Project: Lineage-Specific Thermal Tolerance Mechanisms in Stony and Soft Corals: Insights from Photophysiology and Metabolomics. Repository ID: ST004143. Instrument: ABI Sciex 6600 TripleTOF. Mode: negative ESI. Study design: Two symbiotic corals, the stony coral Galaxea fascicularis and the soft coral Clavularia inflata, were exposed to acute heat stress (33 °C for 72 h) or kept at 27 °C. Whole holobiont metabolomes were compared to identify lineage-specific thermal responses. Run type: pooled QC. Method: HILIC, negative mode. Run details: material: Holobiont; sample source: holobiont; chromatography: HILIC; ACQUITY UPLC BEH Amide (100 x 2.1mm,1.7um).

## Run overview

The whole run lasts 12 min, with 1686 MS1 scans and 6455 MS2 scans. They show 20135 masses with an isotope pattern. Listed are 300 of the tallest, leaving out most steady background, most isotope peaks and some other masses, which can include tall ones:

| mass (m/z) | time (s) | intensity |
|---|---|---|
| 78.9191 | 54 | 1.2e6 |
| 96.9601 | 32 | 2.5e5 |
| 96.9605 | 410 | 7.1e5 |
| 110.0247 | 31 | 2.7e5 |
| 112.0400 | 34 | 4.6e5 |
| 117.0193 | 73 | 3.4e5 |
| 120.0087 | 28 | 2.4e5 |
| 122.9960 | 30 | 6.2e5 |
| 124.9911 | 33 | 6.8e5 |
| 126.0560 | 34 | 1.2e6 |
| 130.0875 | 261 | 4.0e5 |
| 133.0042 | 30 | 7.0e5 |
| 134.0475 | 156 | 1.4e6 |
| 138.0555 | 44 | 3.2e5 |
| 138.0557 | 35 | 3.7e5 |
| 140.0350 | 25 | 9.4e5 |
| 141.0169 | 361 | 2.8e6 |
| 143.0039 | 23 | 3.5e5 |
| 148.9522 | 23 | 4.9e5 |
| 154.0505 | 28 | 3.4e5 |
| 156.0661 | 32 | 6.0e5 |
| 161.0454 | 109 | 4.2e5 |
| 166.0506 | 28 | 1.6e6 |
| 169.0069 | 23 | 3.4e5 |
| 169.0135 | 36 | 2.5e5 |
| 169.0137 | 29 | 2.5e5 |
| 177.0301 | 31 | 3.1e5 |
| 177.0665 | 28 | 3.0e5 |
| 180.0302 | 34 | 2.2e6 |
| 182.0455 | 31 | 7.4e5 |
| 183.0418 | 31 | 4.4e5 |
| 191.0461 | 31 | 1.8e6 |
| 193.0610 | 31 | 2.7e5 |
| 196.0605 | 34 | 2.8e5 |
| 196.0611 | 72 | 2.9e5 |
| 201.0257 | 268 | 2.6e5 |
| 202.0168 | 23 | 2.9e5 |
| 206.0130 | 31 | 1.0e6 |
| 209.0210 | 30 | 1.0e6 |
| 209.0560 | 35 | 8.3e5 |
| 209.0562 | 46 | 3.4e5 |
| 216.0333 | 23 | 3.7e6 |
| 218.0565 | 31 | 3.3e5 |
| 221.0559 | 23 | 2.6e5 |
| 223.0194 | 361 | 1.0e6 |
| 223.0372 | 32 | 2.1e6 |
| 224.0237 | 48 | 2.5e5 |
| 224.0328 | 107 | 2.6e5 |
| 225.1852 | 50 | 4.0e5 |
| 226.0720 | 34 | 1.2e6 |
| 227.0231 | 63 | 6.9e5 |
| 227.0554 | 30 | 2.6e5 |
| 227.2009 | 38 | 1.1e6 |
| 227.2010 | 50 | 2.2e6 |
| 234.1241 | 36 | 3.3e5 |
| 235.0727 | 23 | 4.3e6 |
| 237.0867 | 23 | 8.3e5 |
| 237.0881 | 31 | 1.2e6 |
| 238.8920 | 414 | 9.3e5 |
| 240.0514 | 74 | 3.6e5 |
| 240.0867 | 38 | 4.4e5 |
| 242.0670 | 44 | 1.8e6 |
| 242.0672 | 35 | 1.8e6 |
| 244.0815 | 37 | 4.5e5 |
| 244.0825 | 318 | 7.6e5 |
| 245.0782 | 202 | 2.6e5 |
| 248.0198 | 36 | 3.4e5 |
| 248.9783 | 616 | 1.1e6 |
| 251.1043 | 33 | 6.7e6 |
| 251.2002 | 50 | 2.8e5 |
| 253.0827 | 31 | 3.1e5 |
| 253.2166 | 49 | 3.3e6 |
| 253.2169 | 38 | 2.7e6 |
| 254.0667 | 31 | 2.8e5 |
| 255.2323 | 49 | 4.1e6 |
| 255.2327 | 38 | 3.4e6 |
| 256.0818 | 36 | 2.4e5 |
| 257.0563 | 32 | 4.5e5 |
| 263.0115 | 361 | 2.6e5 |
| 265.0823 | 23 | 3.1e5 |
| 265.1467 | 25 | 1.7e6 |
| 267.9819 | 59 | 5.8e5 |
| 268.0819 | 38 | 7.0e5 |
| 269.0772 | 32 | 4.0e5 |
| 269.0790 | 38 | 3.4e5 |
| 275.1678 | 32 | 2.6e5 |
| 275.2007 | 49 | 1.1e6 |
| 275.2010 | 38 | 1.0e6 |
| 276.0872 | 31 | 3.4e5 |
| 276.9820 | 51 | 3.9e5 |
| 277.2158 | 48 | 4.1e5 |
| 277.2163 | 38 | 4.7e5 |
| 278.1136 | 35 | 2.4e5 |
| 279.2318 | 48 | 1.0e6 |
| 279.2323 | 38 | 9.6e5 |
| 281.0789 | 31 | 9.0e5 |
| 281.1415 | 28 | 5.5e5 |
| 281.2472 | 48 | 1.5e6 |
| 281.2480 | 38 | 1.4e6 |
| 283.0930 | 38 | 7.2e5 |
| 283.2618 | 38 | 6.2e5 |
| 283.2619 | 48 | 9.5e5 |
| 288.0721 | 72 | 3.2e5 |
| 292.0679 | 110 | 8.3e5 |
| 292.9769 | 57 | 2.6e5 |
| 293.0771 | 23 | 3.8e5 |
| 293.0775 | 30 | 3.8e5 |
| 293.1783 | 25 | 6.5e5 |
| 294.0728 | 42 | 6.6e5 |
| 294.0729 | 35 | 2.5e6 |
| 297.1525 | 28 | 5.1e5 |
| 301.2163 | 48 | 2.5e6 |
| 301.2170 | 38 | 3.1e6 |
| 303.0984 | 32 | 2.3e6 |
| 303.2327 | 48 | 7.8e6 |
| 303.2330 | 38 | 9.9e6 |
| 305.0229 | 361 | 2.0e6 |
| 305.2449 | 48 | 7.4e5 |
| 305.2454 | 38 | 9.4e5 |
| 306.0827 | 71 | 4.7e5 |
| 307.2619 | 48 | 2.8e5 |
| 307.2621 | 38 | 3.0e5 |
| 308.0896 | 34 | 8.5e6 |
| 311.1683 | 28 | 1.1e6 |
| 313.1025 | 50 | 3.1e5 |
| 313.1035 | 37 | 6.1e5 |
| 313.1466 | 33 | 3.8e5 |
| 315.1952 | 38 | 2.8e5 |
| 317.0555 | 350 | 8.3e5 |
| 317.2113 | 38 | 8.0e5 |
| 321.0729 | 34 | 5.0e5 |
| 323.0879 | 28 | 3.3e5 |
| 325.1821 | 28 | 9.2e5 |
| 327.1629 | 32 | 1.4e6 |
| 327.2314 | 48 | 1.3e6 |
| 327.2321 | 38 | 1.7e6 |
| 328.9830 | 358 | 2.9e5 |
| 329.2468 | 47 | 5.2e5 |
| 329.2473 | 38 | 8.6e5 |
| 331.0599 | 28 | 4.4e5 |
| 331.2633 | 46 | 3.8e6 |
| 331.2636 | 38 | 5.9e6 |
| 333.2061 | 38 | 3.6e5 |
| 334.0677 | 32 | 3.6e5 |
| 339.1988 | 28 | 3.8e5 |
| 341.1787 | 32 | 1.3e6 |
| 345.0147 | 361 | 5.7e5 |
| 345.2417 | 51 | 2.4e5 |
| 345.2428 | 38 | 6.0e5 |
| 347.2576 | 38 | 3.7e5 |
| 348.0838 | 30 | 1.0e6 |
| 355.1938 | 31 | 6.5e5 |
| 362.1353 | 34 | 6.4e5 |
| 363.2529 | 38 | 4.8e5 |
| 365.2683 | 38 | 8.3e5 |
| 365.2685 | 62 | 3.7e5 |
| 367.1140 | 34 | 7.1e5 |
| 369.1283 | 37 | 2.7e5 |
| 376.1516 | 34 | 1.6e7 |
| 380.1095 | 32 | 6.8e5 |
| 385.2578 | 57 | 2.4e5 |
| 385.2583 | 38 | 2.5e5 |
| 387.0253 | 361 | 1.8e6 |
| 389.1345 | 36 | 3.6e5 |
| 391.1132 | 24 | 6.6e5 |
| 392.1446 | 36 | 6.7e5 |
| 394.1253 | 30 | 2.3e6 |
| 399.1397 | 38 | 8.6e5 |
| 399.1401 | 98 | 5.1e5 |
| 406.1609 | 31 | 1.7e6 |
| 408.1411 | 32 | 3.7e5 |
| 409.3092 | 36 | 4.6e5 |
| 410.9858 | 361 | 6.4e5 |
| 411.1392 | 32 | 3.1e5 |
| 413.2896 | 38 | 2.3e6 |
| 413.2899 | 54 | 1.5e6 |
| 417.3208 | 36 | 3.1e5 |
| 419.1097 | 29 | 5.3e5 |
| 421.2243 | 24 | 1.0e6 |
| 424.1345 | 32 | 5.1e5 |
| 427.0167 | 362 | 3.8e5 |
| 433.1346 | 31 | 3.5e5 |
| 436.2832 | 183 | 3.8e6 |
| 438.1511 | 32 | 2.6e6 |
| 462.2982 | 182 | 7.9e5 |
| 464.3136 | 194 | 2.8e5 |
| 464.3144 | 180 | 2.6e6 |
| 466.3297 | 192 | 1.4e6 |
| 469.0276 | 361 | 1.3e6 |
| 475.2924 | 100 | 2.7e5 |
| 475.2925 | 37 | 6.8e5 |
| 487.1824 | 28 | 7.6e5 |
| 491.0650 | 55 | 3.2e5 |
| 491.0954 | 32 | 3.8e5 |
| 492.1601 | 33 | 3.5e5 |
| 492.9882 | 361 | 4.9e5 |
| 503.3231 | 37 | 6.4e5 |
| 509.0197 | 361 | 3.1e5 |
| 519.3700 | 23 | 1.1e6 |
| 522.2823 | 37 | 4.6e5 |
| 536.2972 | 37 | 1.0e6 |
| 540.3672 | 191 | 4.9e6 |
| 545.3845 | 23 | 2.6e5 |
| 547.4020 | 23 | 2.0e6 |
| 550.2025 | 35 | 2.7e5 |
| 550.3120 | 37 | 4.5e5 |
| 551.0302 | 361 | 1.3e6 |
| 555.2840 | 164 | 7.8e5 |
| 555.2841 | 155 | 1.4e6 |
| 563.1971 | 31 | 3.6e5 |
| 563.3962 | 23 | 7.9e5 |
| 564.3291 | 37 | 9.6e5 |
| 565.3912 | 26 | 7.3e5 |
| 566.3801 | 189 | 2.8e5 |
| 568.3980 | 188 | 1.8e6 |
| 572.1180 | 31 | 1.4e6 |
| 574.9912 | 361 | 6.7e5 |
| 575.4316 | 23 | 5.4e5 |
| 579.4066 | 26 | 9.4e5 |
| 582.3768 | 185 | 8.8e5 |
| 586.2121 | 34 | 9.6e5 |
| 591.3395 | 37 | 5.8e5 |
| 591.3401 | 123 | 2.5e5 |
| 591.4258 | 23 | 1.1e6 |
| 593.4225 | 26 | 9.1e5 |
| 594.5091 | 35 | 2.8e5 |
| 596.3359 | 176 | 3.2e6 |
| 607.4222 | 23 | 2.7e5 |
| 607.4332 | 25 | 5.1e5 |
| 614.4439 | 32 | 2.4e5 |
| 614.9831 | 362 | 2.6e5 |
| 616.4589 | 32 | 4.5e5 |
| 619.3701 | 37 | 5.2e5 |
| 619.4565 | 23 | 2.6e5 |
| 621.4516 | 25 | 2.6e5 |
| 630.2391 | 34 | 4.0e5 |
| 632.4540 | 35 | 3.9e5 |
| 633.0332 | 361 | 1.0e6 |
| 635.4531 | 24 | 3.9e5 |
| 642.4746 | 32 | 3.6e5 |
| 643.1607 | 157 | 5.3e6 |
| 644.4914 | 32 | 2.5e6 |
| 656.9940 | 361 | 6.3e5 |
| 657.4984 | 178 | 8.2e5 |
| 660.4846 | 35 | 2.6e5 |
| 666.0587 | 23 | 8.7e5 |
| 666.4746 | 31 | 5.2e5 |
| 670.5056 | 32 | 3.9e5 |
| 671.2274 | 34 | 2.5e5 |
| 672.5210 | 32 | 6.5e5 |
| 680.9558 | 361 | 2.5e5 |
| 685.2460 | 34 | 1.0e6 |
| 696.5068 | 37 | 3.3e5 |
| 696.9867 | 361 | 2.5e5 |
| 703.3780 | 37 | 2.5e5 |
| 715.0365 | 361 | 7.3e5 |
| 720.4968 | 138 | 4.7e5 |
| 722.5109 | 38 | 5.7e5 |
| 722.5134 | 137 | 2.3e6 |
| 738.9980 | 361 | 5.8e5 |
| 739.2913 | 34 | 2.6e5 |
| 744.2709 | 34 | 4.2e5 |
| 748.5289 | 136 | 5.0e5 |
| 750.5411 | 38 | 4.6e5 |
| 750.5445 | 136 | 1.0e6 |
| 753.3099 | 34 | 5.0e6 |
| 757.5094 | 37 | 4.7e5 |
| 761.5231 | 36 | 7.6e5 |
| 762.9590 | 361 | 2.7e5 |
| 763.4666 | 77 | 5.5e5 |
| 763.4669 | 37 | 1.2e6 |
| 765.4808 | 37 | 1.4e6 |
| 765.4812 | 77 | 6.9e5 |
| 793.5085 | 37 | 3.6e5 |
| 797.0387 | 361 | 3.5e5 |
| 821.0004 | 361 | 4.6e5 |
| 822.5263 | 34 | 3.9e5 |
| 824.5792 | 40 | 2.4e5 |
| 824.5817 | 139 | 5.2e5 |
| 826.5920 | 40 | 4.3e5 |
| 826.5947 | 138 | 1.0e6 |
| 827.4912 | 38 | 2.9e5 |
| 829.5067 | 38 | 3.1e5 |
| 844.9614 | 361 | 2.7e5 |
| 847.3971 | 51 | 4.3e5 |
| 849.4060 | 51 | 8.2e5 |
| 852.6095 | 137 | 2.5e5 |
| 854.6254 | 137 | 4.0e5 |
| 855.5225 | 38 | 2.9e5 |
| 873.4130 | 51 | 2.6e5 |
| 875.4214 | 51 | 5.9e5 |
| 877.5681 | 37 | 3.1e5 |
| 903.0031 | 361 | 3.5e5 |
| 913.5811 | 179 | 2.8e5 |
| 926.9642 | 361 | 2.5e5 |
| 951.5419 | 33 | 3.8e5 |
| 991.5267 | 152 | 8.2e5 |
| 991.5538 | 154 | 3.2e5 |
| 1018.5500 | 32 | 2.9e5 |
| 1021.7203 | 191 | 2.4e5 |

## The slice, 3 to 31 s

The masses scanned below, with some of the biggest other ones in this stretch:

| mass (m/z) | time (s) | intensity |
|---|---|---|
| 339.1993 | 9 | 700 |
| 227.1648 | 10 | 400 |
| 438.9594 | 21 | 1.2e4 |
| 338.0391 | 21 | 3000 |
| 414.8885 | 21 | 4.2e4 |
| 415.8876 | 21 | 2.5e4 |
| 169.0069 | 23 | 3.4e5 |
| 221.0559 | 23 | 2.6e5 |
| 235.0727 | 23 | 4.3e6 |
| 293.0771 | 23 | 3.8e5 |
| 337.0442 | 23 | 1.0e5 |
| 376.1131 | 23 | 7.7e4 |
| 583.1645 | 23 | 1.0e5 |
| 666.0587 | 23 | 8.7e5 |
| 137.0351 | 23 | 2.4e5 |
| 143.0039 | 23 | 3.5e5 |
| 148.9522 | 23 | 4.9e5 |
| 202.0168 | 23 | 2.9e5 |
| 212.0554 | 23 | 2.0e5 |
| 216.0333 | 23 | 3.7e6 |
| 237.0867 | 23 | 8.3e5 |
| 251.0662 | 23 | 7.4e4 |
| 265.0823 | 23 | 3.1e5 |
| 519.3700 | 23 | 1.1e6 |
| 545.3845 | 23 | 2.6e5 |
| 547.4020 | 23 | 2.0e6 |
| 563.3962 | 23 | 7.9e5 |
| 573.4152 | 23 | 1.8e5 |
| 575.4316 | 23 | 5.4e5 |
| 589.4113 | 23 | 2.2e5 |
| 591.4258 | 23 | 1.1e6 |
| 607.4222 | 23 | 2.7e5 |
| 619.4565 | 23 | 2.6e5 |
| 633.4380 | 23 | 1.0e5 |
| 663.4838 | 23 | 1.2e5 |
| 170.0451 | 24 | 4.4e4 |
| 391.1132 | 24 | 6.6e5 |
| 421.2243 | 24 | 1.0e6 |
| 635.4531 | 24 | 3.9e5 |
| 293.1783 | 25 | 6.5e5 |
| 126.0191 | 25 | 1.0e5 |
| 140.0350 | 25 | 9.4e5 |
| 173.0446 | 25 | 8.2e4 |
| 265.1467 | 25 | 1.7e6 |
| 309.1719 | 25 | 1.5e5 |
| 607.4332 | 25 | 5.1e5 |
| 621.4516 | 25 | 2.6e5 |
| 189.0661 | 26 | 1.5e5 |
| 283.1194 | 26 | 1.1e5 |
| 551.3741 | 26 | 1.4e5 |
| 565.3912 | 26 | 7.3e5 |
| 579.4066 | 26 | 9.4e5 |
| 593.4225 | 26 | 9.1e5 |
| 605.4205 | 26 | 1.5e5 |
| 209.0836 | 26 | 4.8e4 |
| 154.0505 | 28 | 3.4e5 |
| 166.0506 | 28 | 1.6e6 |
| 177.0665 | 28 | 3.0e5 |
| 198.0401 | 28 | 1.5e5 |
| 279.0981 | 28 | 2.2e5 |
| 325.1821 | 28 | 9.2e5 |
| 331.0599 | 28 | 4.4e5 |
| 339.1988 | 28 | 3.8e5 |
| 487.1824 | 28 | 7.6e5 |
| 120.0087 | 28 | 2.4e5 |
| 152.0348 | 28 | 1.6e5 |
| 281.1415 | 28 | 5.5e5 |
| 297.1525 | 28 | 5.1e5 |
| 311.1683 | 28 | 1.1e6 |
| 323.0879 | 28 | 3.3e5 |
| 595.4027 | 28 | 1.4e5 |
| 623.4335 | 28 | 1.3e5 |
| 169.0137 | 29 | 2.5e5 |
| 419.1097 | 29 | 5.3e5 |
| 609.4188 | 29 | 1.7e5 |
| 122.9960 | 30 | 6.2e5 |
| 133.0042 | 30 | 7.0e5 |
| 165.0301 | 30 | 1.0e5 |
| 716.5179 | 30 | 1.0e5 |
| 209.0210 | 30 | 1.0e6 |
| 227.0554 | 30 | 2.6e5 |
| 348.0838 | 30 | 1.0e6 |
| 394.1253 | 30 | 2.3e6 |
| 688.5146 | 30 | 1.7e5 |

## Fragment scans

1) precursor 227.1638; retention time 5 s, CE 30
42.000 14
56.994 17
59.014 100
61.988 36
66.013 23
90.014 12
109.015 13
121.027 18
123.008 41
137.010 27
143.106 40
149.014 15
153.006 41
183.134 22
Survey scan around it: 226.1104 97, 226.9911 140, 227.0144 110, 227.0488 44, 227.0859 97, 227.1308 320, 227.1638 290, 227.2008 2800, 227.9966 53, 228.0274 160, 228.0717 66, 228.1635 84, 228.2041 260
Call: Best ion formula, uncertain: C13H23O3-. Much of the strong signal is not assigned to this ion. The spectrum may be mixed.

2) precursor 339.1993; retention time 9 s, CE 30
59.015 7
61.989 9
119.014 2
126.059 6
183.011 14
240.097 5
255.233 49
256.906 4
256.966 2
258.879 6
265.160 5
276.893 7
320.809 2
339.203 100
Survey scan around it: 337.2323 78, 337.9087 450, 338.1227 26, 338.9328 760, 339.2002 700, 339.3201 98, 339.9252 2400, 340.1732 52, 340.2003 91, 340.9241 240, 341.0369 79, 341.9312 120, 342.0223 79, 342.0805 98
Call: By mass alone: 59.015 C2H3O2-. Candidate ion formulas, none certain: C19H31O3S- 0.36. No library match. The spectrum may be mixed.

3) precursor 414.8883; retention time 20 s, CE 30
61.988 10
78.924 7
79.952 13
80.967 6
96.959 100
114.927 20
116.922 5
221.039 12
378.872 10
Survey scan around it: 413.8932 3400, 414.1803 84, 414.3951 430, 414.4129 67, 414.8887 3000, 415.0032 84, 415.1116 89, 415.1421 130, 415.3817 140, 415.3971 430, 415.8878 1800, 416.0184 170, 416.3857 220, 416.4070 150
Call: Reads as inorganic or metal-containing ion. A better scan would help confirm this.

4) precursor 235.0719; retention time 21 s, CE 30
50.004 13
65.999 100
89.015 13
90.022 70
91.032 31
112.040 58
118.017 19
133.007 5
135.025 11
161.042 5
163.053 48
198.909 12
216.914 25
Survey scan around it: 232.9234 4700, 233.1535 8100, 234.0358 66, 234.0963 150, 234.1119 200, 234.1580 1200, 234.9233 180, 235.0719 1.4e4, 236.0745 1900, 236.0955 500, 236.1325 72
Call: [M-H]- of C11H12N2O4, probably diethyl (E)-2,4-dicyanopent-2-enedioate, CCOC(=O)C(C#N)=CC(C#N)C(=O)OCC.
Structure candidates for C11H12N2O4 [M-H]-, most likely first: diethyl (E)-2,4-dicyanopent-2-enedioate, CCOC(=O)C(C#N)=CC(C#N)C(=O)OCC: 0.72 | something else: 0.28
Peak assignments: 112.040 C5H6NO2- | 65.999 C3NO- | 50.004 C3N-

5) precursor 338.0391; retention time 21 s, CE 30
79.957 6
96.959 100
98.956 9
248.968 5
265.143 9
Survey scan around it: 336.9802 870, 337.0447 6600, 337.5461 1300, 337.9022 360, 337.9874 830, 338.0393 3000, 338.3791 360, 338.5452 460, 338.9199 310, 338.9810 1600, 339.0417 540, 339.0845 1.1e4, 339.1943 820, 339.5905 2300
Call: Reads as multiply charged ion. Another ion of the same compound would help confirm this. The spectrum may be mixed.

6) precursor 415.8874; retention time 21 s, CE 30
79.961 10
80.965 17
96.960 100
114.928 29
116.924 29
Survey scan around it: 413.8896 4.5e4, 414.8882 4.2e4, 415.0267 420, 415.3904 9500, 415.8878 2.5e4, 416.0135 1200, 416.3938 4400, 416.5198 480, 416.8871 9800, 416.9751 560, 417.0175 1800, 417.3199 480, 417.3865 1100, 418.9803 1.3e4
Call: Reads as inorganic or metal-containing ion.

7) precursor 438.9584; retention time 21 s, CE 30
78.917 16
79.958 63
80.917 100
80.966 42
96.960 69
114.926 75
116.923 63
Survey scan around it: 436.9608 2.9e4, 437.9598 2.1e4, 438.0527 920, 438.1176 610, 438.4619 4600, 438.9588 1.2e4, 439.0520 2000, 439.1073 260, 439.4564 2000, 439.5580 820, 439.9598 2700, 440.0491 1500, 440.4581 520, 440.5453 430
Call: Reads as inorganic or metal-containing ion.

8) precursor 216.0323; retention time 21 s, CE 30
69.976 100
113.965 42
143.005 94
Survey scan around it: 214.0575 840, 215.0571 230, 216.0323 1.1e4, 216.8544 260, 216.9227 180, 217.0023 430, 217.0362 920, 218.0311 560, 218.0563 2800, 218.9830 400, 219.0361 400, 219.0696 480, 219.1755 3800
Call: Best ion formula, uncertain: C8H10NO4S-.
Peak assignments: 113.965 C3NO2S- | 69.976 C2NS-

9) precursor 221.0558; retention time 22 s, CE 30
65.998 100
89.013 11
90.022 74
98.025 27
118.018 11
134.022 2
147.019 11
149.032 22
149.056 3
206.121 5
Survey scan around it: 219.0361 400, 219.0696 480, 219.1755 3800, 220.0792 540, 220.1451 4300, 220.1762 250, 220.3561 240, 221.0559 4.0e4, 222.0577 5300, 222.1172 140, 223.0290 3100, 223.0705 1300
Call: The ion is C10H9N2O4-.
Peak assignments: 98.025 C4H4NO2- | 65.998 C3NO-

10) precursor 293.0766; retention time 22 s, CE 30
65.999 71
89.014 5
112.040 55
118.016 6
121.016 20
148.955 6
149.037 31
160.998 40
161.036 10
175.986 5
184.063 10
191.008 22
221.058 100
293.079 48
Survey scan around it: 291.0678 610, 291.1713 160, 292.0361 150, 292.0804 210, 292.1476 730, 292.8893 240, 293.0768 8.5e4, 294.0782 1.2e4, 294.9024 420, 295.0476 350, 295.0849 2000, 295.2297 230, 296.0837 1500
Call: Likely formula C13H14N2O6 ([M-H]-, ion C13H13N2O6-).
Structure candidates for C13H14N2O6 [M-H]-, most likely first: CCOC(=O)C(C#N)(C=C(C#N)C(=O)OC)C(=O)OCC (in silico): 0.15 | something else: 0.85
Peak assignments: 293.079 C13H13N2O6- (precursor) | 221.058 C10H9N2O4- (loss of C3H4O2) | 184.063 C8H10NO4- | 161.036 C8H5N2O2- | 149.037 C7H5N2O2- | 112.040 C5H6NO2- | 65.999 C3NO-

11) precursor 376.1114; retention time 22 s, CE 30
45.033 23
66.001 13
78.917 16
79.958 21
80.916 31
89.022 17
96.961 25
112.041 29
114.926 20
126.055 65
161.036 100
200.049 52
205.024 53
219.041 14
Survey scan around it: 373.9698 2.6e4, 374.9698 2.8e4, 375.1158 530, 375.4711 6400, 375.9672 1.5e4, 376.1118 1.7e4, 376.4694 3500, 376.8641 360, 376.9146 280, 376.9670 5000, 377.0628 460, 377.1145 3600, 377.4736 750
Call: By mass alone: 112.041 C5H6NO2-. Candidate ion formulas, none certain: C15H20F2N3O4S- 0.46. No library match. The spectrum may be mixed.

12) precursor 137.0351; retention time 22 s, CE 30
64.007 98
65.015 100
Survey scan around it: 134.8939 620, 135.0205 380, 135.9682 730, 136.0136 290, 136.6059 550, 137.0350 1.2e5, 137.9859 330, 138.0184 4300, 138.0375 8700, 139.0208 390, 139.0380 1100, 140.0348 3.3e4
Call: Likely formula C6H6N2O2 ([M-H]-, ion C6H5N2O2-).
Structure candidates for C6H6N2O2 [M-H]-, most likely first: ethyl 2,2-dicyanoacetate, CCOC(=O)C(C#N)C#N: 0.31 | 5-ethoxy-1,3-oxazole-4-carbonitrile, CCOc1ocnc1C#N: 0.03 | something else: 0.66
Peak assignments: 65.015 C3HN2- (loss of C3H4O2)

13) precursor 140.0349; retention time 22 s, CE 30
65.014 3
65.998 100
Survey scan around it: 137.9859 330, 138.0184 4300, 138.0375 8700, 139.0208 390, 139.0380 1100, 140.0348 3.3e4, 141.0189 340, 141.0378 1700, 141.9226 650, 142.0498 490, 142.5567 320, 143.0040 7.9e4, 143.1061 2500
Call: The ion is C6H6NO3-.
Peak assignments: 65.998 C3NO- (loss of C3H6O2)

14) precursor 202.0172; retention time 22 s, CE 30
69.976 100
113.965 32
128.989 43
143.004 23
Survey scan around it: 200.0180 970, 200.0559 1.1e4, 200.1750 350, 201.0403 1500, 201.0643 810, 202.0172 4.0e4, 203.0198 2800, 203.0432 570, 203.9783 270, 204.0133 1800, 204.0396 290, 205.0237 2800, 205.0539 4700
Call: Likely formula C7H9NO4S ([M-H]-, ion C7H8NO4S-).
Peak assignments: 113.965 C3NO2S- (loss of C4H8O2) | 69.976 C2NS-

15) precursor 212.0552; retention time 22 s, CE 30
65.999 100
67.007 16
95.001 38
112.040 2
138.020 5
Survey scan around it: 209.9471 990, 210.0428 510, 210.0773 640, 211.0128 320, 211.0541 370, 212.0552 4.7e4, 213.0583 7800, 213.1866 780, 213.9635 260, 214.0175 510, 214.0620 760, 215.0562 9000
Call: Likely formula C9H11NO5 ([M-H]-, ion C9H10NO5-).
Structure candidates for C9H11NO5 [M-H]-, most likely first: diethyl 2-cyano-3-oxobutanedioate, CCOC(=O)C(=O)C(C#N)C(=O)OCC: 0.41 | diethyl 1,2-oxazole-4,5-dicarboxylate, CCOC(=O)c1cnoc1C(=O)OCC: 0.06 | something else: 0.53
Peak assignments: 138.020 C6H4NO3- (loss of C3H6O2) | 65.999 C3NO-

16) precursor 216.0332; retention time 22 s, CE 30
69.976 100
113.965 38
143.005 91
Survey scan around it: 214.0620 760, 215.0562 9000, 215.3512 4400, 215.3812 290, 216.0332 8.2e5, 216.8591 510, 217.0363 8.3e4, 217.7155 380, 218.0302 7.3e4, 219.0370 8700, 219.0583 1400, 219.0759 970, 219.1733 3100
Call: Best ion formula, uncertain: C8H10NO4S-.
Peak assignments: 113.965 C3NO2S- | 69.976 C2NS-

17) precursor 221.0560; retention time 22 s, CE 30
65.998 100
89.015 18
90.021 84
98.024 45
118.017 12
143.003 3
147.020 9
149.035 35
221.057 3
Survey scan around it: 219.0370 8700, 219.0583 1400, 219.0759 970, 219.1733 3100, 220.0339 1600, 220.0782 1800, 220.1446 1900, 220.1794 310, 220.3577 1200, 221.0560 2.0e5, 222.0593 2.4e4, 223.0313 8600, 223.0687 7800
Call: The ion is C10H9N2O4-.
Peak assignments: 221.057 C10H9N2O4- (precursor) | 149.035 C7H5N2O2- (loss of C3H4O2) | 98.024 C4H4NO2- | 65.998 C3NO-

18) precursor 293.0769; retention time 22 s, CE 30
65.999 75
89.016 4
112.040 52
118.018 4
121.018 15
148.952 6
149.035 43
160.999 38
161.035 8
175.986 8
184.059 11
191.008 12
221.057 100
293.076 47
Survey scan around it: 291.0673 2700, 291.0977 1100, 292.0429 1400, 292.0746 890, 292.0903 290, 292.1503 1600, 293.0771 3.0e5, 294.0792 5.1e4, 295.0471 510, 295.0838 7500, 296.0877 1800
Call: Likely formula C13H14N2O6 ([M-H]-, ion C13H13N2O6-).
Structure candidates for C13H14N2O6 [M-H]-, most likely first: CCOC(=O)C(C#N)(C=C(C#N)C(=O)OC)C(=O)OCC (in silico): 0.15 | something else: 0.85
Peak assignments: 293.076 C13H13N2O6- (precursor) | 221.057 C10H9N2O4- (loss of C3H4O2) | 161.035 C8H5N2O2- | 149.035 C7H5N2O2- | 112.040 C5H6NO2- | 65.999 C3NO-

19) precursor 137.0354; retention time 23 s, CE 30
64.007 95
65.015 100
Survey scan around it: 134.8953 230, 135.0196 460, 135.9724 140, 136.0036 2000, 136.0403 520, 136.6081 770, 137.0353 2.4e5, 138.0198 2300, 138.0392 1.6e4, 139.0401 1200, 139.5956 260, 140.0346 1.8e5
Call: Likely formula C6H6N2O2 ([M-H]-, ion C6H5N2O2-).
Peak assignments: 65.015 C3HN2- (loss of C3H4O2)

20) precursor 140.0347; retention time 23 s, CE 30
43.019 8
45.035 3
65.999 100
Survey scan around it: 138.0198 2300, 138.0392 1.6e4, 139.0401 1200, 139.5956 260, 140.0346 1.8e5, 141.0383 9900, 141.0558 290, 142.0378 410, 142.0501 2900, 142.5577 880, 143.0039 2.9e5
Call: The ion is C6H6NO3-.
Peak assignments: 65.999 C3NO- (loss of C3H6O2) | 43.019 C2H3O- (loss of C4H3NO2)

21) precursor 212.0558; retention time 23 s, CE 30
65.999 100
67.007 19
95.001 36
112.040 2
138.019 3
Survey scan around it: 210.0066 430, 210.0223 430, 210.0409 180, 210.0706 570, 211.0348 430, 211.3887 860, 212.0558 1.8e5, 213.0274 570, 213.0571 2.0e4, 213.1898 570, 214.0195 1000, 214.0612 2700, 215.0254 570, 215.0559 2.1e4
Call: Likely formula C9H11NO5 ([M-H]-, ion C9H10NO5-).
Structure candidates for C9H11NO5 [M-H]-, most likely first: diethyl 2-cyano-3-oxobutanedioate, CCOC(=O)C(=O)C(C#N)C(=O)OCC: 0.41 | diethyl 1,2-oxazole-4,5-dicarboxylate, CCOC(=O)c1cnoc1C(=O)OCC: 0.06 | something else: 0.53
Peak assignments: 65.999 C3NO-

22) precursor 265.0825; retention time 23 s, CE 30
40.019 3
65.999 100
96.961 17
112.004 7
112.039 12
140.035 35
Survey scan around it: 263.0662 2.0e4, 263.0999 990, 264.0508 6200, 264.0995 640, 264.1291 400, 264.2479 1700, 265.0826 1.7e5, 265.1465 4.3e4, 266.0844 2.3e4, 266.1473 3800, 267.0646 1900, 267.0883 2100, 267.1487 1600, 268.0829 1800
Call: The ion is C12H13N2O5-. Another ion of the same compound would help confirm this.
Peak assignments: 140.035 C6H6NO3- | 112.039 C5H6NO2- | 112.004 C4H2NO3- | 65.999 C3NO-

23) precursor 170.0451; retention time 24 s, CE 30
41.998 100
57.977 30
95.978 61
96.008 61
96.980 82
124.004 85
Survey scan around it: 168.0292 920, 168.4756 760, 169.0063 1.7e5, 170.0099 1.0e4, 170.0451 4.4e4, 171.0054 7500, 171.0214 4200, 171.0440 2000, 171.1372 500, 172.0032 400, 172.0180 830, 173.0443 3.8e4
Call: The ion is C7H8NO4-.
Peak assignments: 96.008 C4H2NO2- (loss of C3H6O2) | 41.998 CNO-

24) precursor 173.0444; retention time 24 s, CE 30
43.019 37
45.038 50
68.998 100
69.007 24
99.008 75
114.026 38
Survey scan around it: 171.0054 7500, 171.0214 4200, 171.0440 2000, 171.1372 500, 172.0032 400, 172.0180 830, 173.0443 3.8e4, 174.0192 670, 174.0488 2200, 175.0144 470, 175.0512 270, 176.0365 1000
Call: The ion is C7H9O5-.
Peak assignments: 99.008 C4H3O3- (loss of C3H6O2) | 68.998 C3HO2- | 43.019 C2H3O-

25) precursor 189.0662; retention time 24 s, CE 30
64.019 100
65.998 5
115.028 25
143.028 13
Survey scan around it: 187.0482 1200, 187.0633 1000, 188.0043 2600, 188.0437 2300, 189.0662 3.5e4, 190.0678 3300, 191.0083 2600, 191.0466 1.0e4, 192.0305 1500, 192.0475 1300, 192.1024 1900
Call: Best ion formula, uncertain: C10H9N2O2-.
Peak assignments: 65.998 C3NO- | 64.019 C4H2N-

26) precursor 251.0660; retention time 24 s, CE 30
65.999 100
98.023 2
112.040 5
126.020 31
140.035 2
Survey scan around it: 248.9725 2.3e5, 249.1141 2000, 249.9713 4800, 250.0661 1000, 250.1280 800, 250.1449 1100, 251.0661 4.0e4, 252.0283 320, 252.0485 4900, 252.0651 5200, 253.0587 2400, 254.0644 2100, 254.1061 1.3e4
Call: Best ion formula, uncertain: C11H11N2O5-.
Peak assignments: 126.020 C5H4NO3- | 112.040 C5H6NO2- | 65.999 C3NO-

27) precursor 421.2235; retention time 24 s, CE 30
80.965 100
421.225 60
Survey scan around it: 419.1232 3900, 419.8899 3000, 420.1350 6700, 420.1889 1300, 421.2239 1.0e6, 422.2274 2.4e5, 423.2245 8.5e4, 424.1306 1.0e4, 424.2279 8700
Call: Tentatively Docusate, CCCCC(CC)COC(=O)CC(C(=O)OCC(CC)CCCC)S(=O)(=O)O (C20H38O7S, [M-H]-). Likely class: Fatty Acyls.
Structure candidates for C20H38O7S [M-H]-, most likely first: Docusate, CCCCC(CC)COC(=O)CC(C(=O)OCC(CC)CCCC)S(=O)(=O)O: 0.52 | CC(COC(=O)CC(C(=O)OCC(C)CC(C)(C)C)S(=O)(=O)O)CC(C)(C)C: 0.09 | 1,4-dioctoxy-1,4-dioxobutane-2-sulfonic acid, CCCCCCCCOC(=O)CC(C(=O)OCCCCCCCC)S(=O)(=O)O: 0.08 | 1,4-di(octan-4-yloxy)-1,4-dioxobutane-2-sulfonic acid, CCCCC(CCC)OC(=O)CC(C(=O)OC(CCC)CCCC)S(=O)(=O)O: 0.05 | 1,4-di(octan-2-yloxy)-1,4-dioxobutane-2-sulfonic acid, CCCCCCC(C)OC(=O)CC(C(=O)OC(C)CCCCCC)S(=O)(=O)O: 0.04 | something else: 0.22
Peak assignments: 421.225 C20H37O7S- (precursor) | 80.965 HO3S-

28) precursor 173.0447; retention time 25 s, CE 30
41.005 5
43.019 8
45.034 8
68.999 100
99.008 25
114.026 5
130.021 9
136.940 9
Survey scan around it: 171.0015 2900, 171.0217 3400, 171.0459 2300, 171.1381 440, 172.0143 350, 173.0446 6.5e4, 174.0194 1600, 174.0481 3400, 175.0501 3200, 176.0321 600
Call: The ion is C7H9O5-.
Peak assignments: 99.008 C4H3O3- (loss of C3H6O2) | 68.999 C3HO2- | 45.034 C2H5O- | 43.019 C2H3O-

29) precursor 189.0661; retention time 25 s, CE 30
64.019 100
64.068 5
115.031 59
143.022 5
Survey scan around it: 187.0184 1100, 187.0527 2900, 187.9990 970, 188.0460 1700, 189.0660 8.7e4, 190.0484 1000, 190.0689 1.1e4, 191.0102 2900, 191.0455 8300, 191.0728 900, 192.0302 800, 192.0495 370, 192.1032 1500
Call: Best ion formula, uncertain: C10H9N2O2-.
Peak assignments: 64.019 C4H2N-

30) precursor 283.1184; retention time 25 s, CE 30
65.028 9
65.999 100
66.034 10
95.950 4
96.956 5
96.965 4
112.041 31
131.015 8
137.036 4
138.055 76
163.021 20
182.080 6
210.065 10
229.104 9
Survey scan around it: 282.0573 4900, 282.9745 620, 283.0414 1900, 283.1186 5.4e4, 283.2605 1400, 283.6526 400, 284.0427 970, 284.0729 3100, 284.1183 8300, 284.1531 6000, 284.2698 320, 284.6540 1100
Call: Best ion formula, uncertain: C15H15N4O2-.
Peak assignments: 138.055 C7H8NO2- | 137.036 C6H5N2O2- | 112.041 C5H6NO2- | 66.034 C4H4N- | 65.999 C3NO-

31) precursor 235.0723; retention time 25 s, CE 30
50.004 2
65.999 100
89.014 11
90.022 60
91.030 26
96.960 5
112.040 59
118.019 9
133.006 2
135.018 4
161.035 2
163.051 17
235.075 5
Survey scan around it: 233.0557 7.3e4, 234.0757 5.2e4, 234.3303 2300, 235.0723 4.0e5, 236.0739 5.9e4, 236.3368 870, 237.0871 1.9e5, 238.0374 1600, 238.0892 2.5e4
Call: Best ion formula, uncertain: C11H11N2O4-.
Peak assignments: 235.075 C11H11N2O4- (precursor) | 163.051 C8H7N2O2- (loss of C3H4O2) | 112.040 C5H6NO2- | 91.030 C5H3N2- | 65.999 C3NO-

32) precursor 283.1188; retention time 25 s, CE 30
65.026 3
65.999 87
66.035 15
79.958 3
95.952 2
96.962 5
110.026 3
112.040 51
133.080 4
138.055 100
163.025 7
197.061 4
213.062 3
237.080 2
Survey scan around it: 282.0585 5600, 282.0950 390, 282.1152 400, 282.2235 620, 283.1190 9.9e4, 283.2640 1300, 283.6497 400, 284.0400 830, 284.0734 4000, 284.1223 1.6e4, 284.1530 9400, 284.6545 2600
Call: Best ion formula, uncertain: C15H15N4O2-.
Peak assignments: 197.061 C13H9O2- (loss of C2H6N4) | 138.055 C7H8NO2- | 112.040 C5H6NO2- | 66.035 C4H4N- | 65.999 C3NO-

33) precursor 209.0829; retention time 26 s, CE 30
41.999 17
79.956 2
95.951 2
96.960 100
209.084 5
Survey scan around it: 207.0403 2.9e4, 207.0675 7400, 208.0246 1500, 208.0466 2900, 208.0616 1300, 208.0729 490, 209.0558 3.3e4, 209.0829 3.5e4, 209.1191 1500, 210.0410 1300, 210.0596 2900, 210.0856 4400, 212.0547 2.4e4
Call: Likely formula C8H18O4S ([M-H]-, ion C8H17O4S-). Likely class: Organic sulfuric acids and derivatives.
Peak assignments: 209.084 C8H17O4S- (precursor) | 96.960 HO4S-

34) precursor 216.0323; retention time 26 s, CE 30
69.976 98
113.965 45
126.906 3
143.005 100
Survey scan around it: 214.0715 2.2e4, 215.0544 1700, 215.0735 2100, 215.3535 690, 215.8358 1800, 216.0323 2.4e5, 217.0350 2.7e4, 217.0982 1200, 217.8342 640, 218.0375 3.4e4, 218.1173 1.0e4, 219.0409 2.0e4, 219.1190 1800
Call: Best ion formula, uncertain: C8H10NO4S-.
Peak assignments: 113.965 C3NO2S- | 69.976 C2NS-

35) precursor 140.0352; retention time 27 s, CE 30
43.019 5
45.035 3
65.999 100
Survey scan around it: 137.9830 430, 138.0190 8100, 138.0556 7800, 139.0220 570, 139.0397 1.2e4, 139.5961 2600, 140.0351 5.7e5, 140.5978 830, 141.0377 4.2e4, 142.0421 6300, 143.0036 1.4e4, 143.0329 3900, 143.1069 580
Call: The ion is C6H6NO3-.
Peak assignments: 65.999 C3NO- (loss of C3H6O2) | 43.019 C2H3O- (loss of C4H3NO2)

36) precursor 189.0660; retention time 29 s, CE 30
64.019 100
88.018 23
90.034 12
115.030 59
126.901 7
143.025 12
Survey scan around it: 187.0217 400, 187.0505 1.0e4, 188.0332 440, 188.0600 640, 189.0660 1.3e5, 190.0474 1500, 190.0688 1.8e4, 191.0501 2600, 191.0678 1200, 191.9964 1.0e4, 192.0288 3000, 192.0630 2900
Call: Best ion formula, uncertain: C10H9N2O2-.
Peak assignments: 90.034 C6H4N- (loss of C4H5NO2) | 64.019 C4H2N-

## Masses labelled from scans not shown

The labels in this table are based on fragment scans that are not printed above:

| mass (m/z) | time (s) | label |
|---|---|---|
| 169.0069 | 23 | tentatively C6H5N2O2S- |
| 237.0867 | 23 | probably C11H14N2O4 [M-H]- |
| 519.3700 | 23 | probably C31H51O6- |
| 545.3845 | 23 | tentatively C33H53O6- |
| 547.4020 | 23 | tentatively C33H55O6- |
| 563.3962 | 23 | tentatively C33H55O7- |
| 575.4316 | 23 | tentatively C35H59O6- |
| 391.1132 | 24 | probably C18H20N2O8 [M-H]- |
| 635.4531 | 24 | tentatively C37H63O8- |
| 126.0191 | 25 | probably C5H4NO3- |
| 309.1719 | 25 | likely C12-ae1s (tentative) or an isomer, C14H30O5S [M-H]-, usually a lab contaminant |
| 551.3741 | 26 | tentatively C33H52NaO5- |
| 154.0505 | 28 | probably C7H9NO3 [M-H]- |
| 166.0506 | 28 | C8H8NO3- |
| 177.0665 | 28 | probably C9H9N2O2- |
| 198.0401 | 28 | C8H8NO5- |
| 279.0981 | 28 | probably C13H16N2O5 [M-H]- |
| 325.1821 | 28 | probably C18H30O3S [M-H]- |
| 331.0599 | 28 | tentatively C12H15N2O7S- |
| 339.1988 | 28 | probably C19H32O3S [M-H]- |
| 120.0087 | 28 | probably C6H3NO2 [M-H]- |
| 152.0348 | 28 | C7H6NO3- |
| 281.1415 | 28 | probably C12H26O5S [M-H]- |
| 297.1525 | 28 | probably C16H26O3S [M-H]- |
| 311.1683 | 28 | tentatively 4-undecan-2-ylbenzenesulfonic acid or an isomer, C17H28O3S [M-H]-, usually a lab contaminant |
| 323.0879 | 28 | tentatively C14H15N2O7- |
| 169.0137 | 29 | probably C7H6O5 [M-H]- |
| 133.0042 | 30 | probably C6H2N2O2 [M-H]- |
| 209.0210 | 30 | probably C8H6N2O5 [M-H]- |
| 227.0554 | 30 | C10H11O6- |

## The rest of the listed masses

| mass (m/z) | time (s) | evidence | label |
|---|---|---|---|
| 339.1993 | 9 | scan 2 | unknown |
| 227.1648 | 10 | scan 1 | tentatively C13H23O3- (the spectrum may be mixed) |
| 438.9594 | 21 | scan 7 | probably an inorganic or metal-containing ion |
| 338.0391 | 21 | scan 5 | probably a multiply charged ion |
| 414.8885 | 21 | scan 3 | probably an inorganic or metal-containing ion |
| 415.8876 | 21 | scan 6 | probably an inorganic or metal-containing ion |
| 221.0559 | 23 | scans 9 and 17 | C10H9N2O4- |
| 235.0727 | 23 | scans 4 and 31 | likely diethyl (E)-2,4-dicyanopent-2-enedioate, C11H12N2O4 [M-H]- |
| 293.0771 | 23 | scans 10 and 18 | probably C13H14N2O6 [M-H]- |
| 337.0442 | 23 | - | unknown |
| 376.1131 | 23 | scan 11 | unknown |
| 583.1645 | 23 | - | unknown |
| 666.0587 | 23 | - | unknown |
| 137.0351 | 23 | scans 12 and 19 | probably C6H6N2O2 [M-H]- |
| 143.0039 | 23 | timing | probably an in-source fragment of the molecule that gives 202.0168 (C7H9NO4S) |
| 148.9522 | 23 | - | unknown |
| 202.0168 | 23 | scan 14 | probably C7H9NO4S [M-H]- |
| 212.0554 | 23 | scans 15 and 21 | probably C9H11NO5 [M-H]- |
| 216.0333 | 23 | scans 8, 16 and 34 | tentatively C8H10NO4S- |
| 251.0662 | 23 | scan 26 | tentatively C11H11N2O5- |
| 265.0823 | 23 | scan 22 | probably C12H13N2O5- |
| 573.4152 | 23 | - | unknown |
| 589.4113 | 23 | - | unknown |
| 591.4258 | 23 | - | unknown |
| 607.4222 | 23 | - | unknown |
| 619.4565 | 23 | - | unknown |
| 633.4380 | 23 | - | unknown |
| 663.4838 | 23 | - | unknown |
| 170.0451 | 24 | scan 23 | C7H8NO4- |
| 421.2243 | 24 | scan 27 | tentatively Docusate, C20H38O7S [M-H]-, usually a lab contaminant |
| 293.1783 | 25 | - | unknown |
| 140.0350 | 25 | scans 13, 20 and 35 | C6H6NO3- |
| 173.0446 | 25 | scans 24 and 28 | C7H9O5- |
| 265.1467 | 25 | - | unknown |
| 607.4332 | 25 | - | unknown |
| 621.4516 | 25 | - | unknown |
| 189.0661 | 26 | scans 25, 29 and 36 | tentatively C10H9N2O2- |
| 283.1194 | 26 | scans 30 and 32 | tentatively C15H15N4O2- |
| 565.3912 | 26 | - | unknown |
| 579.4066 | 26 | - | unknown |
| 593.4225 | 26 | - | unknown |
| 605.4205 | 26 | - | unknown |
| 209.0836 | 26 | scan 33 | probably C8H18O4S [M-H]- |
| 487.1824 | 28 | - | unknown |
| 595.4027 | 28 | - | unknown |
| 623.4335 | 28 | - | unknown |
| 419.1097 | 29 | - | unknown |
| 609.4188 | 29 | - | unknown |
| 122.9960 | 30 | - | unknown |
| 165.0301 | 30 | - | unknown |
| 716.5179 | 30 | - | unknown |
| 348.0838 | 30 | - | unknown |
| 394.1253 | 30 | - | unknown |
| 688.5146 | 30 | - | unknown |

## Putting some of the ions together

- At 23 s, 2 masses probably come from one molecule, C7H9NO4S: 202.0168 [M-H]- and 143.0039 fragment.